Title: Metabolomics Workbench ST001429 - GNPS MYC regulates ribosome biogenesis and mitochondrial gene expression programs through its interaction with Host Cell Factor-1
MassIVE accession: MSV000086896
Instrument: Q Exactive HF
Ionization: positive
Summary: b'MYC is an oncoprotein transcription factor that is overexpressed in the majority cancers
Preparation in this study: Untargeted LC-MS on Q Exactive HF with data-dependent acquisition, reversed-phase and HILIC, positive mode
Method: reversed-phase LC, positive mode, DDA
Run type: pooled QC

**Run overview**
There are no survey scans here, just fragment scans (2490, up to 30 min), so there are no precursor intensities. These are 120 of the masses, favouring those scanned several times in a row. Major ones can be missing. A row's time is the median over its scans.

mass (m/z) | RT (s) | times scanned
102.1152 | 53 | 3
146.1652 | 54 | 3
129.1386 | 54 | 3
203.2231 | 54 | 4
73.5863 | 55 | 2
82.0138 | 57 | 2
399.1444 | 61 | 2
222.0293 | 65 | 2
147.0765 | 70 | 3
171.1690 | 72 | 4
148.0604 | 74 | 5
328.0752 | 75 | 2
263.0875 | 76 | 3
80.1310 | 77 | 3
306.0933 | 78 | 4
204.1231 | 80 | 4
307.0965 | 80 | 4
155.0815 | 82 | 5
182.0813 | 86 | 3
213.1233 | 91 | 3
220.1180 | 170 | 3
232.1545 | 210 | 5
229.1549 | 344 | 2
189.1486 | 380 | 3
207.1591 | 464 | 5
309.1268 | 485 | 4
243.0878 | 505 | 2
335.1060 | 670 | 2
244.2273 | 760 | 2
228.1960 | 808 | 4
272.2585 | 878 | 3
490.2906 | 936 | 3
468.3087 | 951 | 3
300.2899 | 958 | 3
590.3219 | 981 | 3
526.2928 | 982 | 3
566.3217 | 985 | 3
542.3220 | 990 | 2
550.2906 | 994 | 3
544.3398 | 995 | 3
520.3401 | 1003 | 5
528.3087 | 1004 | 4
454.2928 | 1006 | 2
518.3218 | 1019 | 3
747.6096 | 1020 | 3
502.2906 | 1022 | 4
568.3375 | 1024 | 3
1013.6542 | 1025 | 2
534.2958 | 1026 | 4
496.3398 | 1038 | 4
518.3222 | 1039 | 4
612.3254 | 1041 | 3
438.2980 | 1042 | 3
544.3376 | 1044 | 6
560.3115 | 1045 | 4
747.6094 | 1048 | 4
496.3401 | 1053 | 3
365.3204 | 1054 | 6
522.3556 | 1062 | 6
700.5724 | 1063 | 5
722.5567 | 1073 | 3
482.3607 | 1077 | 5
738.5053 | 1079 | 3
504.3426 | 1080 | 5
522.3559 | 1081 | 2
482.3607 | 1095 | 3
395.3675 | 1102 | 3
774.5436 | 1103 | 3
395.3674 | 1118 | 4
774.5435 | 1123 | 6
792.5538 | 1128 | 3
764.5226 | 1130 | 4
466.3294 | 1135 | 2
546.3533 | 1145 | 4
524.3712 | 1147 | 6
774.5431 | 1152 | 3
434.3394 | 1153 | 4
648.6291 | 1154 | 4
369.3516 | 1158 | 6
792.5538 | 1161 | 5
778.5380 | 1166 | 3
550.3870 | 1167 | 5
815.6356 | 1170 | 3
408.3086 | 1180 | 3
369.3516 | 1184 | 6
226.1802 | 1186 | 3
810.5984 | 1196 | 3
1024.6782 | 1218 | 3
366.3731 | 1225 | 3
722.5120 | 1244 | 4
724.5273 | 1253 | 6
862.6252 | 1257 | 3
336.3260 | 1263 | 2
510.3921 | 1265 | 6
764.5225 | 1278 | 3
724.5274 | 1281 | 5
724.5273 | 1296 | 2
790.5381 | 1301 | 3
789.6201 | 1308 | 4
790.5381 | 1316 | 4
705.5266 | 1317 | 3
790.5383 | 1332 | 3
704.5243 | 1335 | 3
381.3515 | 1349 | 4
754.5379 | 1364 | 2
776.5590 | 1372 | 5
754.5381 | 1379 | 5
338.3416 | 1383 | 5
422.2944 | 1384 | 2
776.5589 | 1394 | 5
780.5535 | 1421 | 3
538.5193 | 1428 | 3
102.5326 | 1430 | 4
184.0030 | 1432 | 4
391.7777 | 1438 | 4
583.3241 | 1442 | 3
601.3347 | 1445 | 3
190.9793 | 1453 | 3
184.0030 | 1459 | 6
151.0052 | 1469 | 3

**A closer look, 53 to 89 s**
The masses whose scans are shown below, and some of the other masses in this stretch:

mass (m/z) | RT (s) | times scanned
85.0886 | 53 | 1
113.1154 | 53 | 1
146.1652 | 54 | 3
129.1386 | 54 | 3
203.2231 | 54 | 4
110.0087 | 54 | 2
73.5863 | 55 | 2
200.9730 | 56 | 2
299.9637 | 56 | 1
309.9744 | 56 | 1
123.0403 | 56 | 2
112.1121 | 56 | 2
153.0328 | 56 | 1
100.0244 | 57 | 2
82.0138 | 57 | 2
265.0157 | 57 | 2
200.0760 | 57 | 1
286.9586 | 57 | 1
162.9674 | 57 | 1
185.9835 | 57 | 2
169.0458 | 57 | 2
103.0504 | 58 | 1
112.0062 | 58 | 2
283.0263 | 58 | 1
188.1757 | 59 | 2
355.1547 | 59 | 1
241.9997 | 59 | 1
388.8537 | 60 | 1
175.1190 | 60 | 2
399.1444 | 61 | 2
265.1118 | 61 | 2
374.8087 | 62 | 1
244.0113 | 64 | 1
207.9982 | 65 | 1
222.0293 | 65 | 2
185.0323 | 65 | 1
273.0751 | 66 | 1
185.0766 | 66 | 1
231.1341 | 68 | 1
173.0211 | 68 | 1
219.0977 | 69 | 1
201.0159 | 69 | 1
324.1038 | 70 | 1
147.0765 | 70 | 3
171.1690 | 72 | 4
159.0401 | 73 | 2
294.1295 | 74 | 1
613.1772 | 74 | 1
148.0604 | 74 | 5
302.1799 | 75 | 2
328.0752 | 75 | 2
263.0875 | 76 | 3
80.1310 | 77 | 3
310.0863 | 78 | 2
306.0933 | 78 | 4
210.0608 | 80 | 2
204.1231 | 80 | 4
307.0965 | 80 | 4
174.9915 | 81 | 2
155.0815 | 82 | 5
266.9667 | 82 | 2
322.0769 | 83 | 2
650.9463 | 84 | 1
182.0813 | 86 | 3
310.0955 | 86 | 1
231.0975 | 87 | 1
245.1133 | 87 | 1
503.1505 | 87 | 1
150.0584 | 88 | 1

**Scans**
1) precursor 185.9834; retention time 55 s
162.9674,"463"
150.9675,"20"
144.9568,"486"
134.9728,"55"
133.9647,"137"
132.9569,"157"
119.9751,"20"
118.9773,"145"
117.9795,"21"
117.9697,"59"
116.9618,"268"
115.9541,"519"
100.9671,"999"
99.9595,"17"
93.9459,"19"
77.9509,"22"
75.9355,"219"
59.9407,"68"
Reads as inorganic or metal-containing ion. Estimated probability 0.80.

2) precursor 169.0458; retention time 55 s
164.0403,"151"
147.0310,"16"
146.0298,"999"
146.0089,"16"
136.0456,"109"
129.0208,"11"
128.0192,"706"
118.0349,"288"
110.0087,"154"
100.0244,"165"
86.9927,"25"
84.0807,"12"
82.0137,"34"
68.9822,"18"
Probably not a sample metabolite as such: magnesium adduct ion, MgC5H9N2O3+. Estimated probability 0.85.

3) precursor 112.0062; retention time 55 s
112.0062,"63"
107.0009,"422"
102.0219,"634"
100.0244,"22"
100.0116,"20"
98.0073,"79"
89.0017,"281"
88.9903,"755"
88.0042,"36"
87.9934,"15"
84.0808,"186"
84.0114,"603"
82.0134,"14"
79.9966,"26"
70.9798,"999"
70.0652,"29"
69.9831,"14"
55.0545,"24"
Probably not a sample metabolite as such: calcium adduct ion, CaC3H6NO+. Estimated probability 0.65.

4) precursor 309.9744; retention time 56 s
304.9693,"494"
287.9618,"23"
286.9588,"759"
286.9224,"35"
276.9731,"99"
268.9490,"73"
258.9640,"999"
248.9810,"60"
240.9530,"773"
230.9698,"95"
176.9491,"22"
Reads as inorganic or metal-containing ion. Estimated probability 0.80.

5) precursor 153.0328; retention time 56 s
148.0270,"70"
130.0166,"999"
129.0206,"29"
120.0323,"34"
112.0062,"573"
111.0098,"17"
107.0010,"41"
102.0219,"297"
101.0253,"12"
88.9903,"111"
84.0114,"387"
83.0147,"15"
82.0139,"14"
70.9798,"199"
Probably not a sample metabolite as such: magnesium adduct ion, MgC5H9N2S+. Estimated probability 0.64.

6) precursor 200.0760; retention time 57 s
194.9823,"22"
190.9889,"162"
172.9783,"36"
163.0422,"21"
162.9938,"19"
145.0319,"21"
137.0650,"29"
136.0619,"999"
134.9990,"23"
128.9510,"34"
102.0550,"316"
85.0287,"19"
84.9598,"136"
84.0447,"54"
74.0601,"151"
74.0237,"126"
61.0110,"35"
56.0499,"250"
Fragments with one fitting formula: 136.0619 C5H6N5+, 102.0550 C4H8NO2+, 84.0447 C4H6NO+, 74.0601 C3H8NO+, 74.0237 C2H4NO2+, 56.0499 C3H6N+. Often a marker: 136.0619 (protonated adenine); isomers are possible.

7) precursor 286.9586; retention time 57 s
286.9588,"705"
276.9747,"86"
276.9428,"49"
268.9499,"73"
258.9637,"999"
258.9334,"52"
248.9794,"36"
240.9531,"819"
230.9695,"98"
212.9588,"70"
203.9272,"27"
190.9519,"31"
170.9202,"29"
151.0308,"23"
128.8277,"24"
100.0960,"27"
Reads as inorganic or metal-containing ion. Estimated probability 0.80.

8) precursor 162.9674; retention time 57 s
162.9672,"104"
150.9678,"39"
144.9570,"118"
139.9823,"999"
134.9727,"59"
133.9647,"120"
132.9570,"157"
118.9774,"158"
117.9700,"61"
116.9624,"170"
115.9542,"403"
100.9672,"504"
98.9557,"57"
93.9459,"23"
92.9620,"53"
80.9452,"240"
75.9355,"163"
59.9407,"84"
Reads as inorganic or metal-containing ion. Estimated probability 0.80.

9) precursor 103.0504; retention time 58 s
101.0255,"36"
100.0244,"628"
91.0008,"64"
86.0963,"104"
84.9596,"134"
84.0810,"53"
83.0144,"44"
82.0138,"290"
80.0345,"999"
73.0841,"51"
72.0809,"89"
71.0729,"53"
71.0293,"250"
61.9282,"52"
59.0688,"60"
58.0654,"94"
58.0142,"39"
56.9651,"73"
Best ion formula, uncertain: C3H7N2O2+. The call may need more than this one scan. Much of the strong signal is not assigned to this ion.

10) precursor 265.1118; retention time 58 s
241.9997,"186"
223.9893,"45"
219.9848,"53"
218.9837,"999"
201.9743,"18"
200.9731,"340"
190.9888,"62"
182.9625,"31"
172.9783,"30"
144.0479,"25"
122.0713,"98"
Composition C12H17N4OS+; not identified further. Much of the strong signal is not assigned to this ion.

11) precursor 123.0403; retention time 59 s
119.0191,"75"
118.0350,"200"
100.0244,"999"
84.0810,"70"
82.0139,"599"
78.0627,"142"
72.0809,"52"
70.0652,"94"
Probably not a sample metabolite as such: magnesium adduct ion, MgC4H7N2O+. Estimated probability 0.86.

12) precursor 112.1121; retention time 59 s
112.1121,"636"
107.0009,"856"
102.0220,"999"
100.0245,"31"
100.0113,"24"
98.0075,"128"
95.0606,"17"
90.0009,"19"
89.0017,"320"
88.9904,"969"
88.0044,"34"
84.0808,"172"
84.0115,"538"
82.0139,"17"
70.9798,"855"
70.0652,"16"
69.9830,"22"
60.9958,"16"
Composition C7H14N+; not identified further. Another ion of the same compound would help confirm this. Much of the strong signal is not assigned to this ion.

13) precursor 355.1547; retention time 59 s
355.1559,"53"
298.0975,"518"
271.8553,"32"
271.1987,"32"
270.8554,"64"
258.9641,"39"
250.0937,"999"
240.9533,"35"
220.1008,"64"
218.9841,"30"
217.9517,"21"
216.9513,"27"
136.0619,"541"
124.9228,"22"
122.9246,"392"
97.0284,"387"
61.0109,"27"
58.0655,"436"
Likely S-Adenosylmethioninamine, C[S+](CCCN)CC1OC(n2cnc3c(N)ncnc32)C(O)C1O (C14H23N6O3S, [M]+). Estimated probability 0.81. Likely class: 5'-deoxyribonucleosides.
Peaks:
- 355.1559 C14H23N6O3S+ (precursor)
- 298.0975 C11H16N5O3S+
- 250.0937 C10H12N5O3+ from *CC1OC(n2cnc3c(N)ncnc32)C(O)C1O
- 220.1008 C9H18NO3S+
- 136.0619 C5H6N5+ protonated adenine
- 97.0284 C5H5O2+
- 58.0655 C3H8N+
Ranked candidates for C14H23N6O3S [M]+:
- 0.81 S-Adenosylmethioninamine, C[S+](CCCN)CC1OC(n2cnc3c(N)ncnc32)C(O)C1O
- 0.19 something else

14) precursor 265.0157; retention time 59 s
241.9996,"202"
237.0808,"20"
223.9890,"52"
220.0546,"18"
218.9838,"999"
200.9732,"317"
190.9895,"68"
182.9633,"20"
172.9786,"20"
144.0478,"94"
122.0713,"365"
Reads as metal adduct ion. Estimated probability 0.66.

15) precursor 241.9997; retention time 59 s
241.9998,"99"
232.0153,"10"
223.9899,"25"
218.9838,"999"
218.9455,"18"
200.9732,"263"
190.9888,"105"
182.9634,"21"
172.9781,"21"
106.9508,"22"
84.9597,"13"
Reads as inorganic or metal-containing ion. Estimated probability 0.80.

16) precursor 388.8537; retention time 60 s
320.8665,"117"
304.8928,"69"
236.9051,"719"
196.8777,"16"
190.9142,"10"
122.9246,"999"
Reads as inorganic or metal-containing ion. Estimated probability 0.80.

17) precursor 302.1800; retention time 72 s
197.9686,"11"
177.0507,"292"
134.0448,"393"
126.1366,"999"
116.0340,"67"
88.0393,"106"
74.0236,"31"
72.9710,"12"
Fragments with one fitting formula: 116.0340 C4H6NO3+, 88.0393 C3H6NO2+.

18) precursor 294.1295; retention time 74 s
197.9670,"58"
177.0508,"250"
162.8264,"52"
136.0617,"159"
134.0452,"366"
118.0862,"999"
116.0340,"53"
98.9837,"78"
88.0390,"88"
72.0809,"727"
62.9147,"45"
Fragments with one fitting formula: 136.0617 C5H6N5+, 118.0862 C5H12NO2+, 116.0340 C4H6NO3+, 88.0390 C3H6NO2+, 72.0809 C4H10N+. Often a marker: 136.0617 (protonated adenine); isomers are possible.

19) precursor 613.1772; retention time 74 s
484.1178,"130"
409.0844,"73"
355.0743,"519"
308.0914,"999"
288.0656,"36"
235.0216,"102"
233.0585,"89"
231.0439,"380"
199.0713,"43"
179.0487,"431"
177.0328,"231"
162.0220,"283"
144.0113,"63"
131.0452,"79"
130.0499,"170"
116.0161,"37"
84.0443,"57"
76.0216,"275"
Fragments with one fitting formula: 130.0499 C5H8NO3+, 84.0443 C4H6NO+.

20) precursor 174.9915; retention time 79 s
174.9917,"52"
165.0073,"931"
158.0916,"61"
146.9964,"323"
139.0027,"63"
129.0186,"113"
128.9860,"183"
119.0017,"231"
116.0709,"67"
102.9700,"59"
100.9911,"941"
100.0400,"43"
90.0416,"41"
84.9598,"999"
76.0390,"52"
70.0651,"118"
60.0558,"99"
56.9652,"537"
Probably not a sample metabolite as such: calcium adduct ion, CaC4H7O5+. Estimated probability 0.93.

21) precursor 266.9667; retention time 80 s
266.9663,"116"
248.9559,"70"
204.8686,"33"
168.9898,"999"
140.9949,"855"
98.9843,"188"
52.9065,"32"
Likely 2,3-Bisphosphoglyceric acid, O=C(O)C(COP(=O)(O)O)OP(=O)(O)O (C3H8O10P2, [M+H]+). Estimated probability 0.76. Likely class: Organic phosphonic acids and derivatives.
Peaks:
- 266.9663 C3H9O10P2+ (precursor)
- 248.9559 C3H7O9P2+
- 168.9898 C3H6O6P+
- 140.9949 C2H6O5P+
- 98.9843 H4O4P+
Ranked candidates for C3H8O10P2 [M+H]+:
- 0.76 2,3-Bisphosphoglyceric acid, O=C(O)C(COP(=O)(O)O)OP(=O)(O)O
- 0.09 1,3-Bisphosphoglyceric acid, O=C(OP(=O)(O)O)C(O)COP(=O)(O)O
- 0.03 (1,2-dihydroxy-3-oxo-3-phosphonooxypropyl)phosphonic acid, O=C(OP(=O)(O)O)C(O)C(O)P(=O)(O)O
- 0.12 something else

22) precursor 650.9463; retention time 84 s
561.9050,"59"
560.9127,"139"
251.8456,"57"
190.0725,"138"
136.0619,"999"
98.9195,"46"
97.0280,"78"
Fragments with one fitting formula: 136.0619 C5H6N5+, 97.0280 C5H5O2+. Often a marker: 136.0619 (protonated adenine); isomers are possible.

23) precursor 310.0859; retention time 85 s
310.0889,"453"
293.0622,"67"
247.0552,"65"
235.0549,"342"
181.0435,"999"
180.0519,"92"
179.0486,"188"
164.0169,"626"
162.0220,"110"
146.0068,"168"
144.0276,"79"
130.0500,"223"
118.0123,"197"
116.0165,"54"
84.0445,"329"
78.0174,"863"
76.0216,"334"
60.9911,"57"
Neutral losses: C2H5NO2 to 235.0549, C5H7NO3 to 181.0435. Fragments with one fitting formula: 130.0500 C5H8NO3+, 84.0445 C4H6NO+. Often a marker: 84.0445 (glutamate or glutamine fragment); isomers are possible.

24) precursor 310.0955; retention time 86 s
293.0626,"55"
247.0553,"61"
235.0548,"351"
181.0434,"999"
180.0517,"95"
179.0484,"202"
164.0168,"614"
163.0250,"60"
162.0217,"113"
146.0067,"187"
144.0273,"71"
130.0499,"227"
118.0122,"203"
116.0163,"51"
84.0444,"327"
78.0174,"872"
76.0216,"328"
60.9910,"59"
Fragments with one fitting formula: 130.0499 C5H8NO3+, 84.0444 C4H6NO+. Often a marker: 84.0444 (glutamate or glutamine fragment); isomers are possible.

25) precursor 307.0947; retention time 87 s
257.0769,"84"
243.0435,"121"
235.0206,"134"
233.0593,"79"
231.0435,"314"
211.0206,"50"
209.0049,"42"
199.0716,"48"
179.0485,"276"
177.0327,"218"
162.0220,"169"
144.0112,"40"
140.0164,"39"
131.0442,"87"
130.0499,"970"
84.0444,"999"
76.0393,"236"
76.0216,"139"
Fragments with one fitting formula: 130.0499 C5H8NO3+, 84.0444 C4H6NO+, 76.0393 C2H6NO2+. Often a marker: 84.0444 (glutamate or glutamine fragment); isomers are possible.

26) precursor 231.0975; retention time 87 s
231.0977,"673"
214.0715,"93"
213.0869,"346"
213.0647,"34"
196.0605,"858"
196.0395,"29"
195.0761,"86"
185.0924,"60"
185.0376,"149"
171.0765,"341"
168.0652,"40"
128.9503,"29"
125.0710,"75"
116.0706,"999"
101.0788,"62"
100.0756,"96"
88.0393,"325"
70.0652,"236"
[M+H]+ of C9H14N2O5; probably Aspartyl-proline, NC(CC(=O)O)C(=O)N1CCCC1C(=O)O or a near isomer. Estimated probability 0.71. Likely class: Carboxylic acids and derivatives.
Peaks:
- 231.0977 C9H15N2O5+ (precursor)
- 214.0715 C9H12NO5+
- 213.0869 C9H13N2O4+
- 196.0605 C9H10NO4+
- 195.0761 C9H11N2O3+
- 185.0924 C8H13N2O3+
- 171.0765 C7H11N2O3+
- 125.0710 C6H9N2O+
- 116.0706 C5H10NO2+
- 100.0756 C5H10NO+
- 88.0393 C3H6NO2+
- 70.0652 C4H8N+

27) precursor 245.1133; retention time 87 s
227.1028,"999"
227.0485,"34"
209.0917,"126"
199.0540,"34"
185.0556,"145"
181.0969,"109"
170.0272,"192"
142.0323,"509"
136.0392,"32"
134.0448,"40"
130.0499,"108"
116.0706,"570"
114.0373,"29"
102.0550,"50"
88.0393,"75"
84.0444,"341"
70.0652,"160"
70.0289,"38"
Tentatively Glu-Pro, NC(CCC(=O)O)C(=O)N1CCCC1C(=O)O or a related isomer (C10H16N2O5, [M+H]+). Estimated probability 0.65. Likely class: Carboxylic acids and derivatives.
Peaks:
- 227.1028 C10H15N2O4+
- 209.0917 C10H13N2O3+
- 185.0556 C7H9N2O4+
- 181.0969 C9H13N2O2+
- 130.0499 C5H8NO3+
- 116.0706 C5H10NO2+
- 102.0550 C4H8NO2+
- 88.0393 C3H6NO2+
- 84.0444 C4H6NO+
- 70.0652 C4H8N+

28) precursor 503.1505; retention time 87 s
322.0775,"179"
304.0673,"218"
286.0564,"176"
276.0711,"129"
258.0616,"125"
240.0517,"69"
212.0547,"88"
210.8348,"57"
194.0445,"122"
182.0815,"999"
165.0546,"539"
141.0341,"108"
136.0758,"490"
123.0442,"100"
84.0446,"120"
Best ion formula, uncertain: C20H27N2O13+. Estimated probability 0.58.
Peaks:
- 322.0775 C11H16NO10+
- 304.0673 C11H14NO9+
- 286.0564 C11H12NO8+
- 276.0711 C10H14NO8+
- 258.0616 C10H12NO7+
- 212.0547 C9H10NO5+
- 194.0445 C9H8NO4+
- 182.0815 C9H12NO3+
- 165.0546 C9H9O3+
- 136.0758 C8H10NO+
- 123.0442 C7H7O2+
- 84.0446 C4H6NO+
Ranked candidates for C20H26N2O13 [M+H]+:
- 0.13 O=C(O)CCC(NC(=O)C(O)C(O)C(O)C(O)C(=O)O)C(=O)NC(Cc1ccc(O)cc1)C(=O)O (in silico)
- 0.87 something else

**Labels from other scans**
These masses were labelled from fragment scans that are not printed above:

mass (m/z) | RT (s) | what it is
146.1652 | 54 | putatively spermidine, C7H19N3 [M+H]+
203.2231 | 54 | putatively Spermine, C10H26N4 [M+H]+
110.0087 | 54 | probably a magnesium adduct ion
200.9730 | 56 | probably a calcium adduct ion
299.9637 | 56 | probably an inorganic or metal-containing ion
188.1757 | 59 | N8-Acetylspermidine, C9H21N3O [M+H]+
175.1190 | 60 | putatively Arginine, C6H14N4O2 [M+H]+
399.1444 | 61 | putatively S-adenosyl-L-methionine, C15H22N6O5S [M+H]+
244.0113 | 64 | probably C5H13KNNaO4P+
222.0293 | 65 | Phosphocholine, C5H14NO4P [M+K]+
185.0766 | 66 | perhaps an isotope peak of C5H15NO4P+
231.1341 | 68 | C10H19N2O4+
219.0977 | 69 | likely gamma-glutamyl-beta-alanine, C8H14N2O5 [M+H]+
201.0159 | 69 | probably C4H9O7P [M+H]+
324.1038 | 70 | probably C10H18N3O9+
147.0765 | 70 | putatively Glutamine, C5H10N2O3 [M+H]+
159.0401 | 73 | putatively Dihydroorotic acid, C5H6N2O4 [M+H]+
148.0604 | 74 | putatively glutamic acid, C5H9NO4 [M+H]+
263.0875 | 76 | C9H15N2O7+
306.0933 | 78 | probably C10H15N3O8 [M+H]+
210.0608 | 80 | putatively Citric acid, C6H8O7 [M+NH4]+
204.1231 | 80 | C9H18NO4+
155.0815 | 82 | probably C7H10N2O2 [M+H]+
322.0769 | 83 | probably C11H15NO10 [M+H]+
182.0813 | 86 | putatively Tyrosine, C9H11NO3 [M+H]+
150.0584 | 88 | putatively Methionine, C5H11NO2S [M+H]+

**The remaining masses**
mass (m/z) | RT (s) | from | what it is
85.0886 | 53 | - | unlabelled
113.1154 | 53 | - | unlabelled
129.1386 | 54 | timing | probably [M+H-NH3]+ of the molecule that gives 146.1652 (putatively spermidine)
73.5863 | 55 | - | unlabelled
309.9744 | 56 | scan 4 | probably an inorganic or metal-containing ion
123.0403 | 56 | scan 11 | probably a magnesium adduct ion
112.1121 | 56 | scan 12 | probably C7H14N+ (the spectrum may be mixed)
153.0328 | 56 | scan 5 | probably a magnesium adduct ion
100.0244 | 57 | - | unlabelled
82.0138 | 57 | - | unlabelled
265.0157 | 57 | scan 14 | probably a metal adduct ion
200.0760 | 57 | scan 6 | unlabelled
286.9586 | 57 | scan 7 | probably an inorganic or metal-containing ion
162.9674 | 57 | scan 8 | probably an inorganic or metal-containing ion
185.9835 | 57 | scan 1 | probably an inorganic or metal-containing ion
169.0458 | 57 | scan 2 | probably a magnesium adduct ion
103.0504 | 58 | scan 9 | tentatively C3H7N2O2+ (the spectrum may be mixed)
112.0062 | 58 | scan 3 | probably a calcium adduct ion
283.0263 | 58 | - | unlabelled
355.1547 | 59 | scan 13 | likely S-Adenosylmethioninamine, C14H23N6O3S [M]+
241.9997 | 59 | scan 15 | probably an inorganic or metal-containing ion
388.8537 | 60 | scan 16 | probably an inorganic or metal-containing ion
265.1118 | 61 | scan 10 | probably C12H17N4OS+ (the spectrum may be mixed)
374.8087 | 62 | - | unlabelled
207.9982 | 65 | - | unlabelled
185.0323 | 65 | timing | probably [M+K]+ of the molecule that gives 147.0765 (putatively Glutamine)
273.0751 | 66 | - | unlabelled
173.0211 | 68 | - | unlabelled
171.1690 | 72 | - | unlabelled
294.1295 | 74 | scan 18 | unlabelled
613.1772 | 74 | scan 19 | unlabelled
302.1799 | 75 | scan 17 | unlabelled
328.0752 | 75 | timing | probably [M+Na]+ of the molecule that gives 306.0933 (C10H15N3O8)
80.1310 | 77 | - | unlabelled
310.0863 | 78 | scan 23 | unlabelled
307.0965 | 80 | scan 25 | unlabelled
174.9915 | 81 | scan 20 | probably a calcium adduct ion
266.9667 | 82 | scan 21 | likely 2,3-Bisphosphoglyceric acid, C3H8O10P2 [M+H]+
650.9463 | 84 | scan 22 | unlabelled
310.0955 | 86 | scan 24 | unlabelled
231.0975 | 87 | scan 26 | likely Aspartyl-proline or an isomer, C9H14N2O5 [M+H]+
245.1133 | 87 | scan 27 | tentatively Glu-Pro or an isomer, C10H16N2O5 [M+H]+
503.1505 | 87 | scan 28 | tentatively C20H27N2O13+

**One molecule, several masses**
- At 54 s, 2 masses probably come from one molecule, putatively spermidine (C7H19N3): 146.1652 [M+H]+ and 129.1386 [M+H-NH3]+.
- At 70 s, 2 masses probably come from one molecule, putatively Glutamine (C5H10N2O3): 147.0765 [M+H]+ and 185.0323 [M+K]+.
- At 78 s, 2 masses probably come from one molecule, C10H15N3O8: 306.0933 [M+H]+ and 328.0752 [M+Na]+.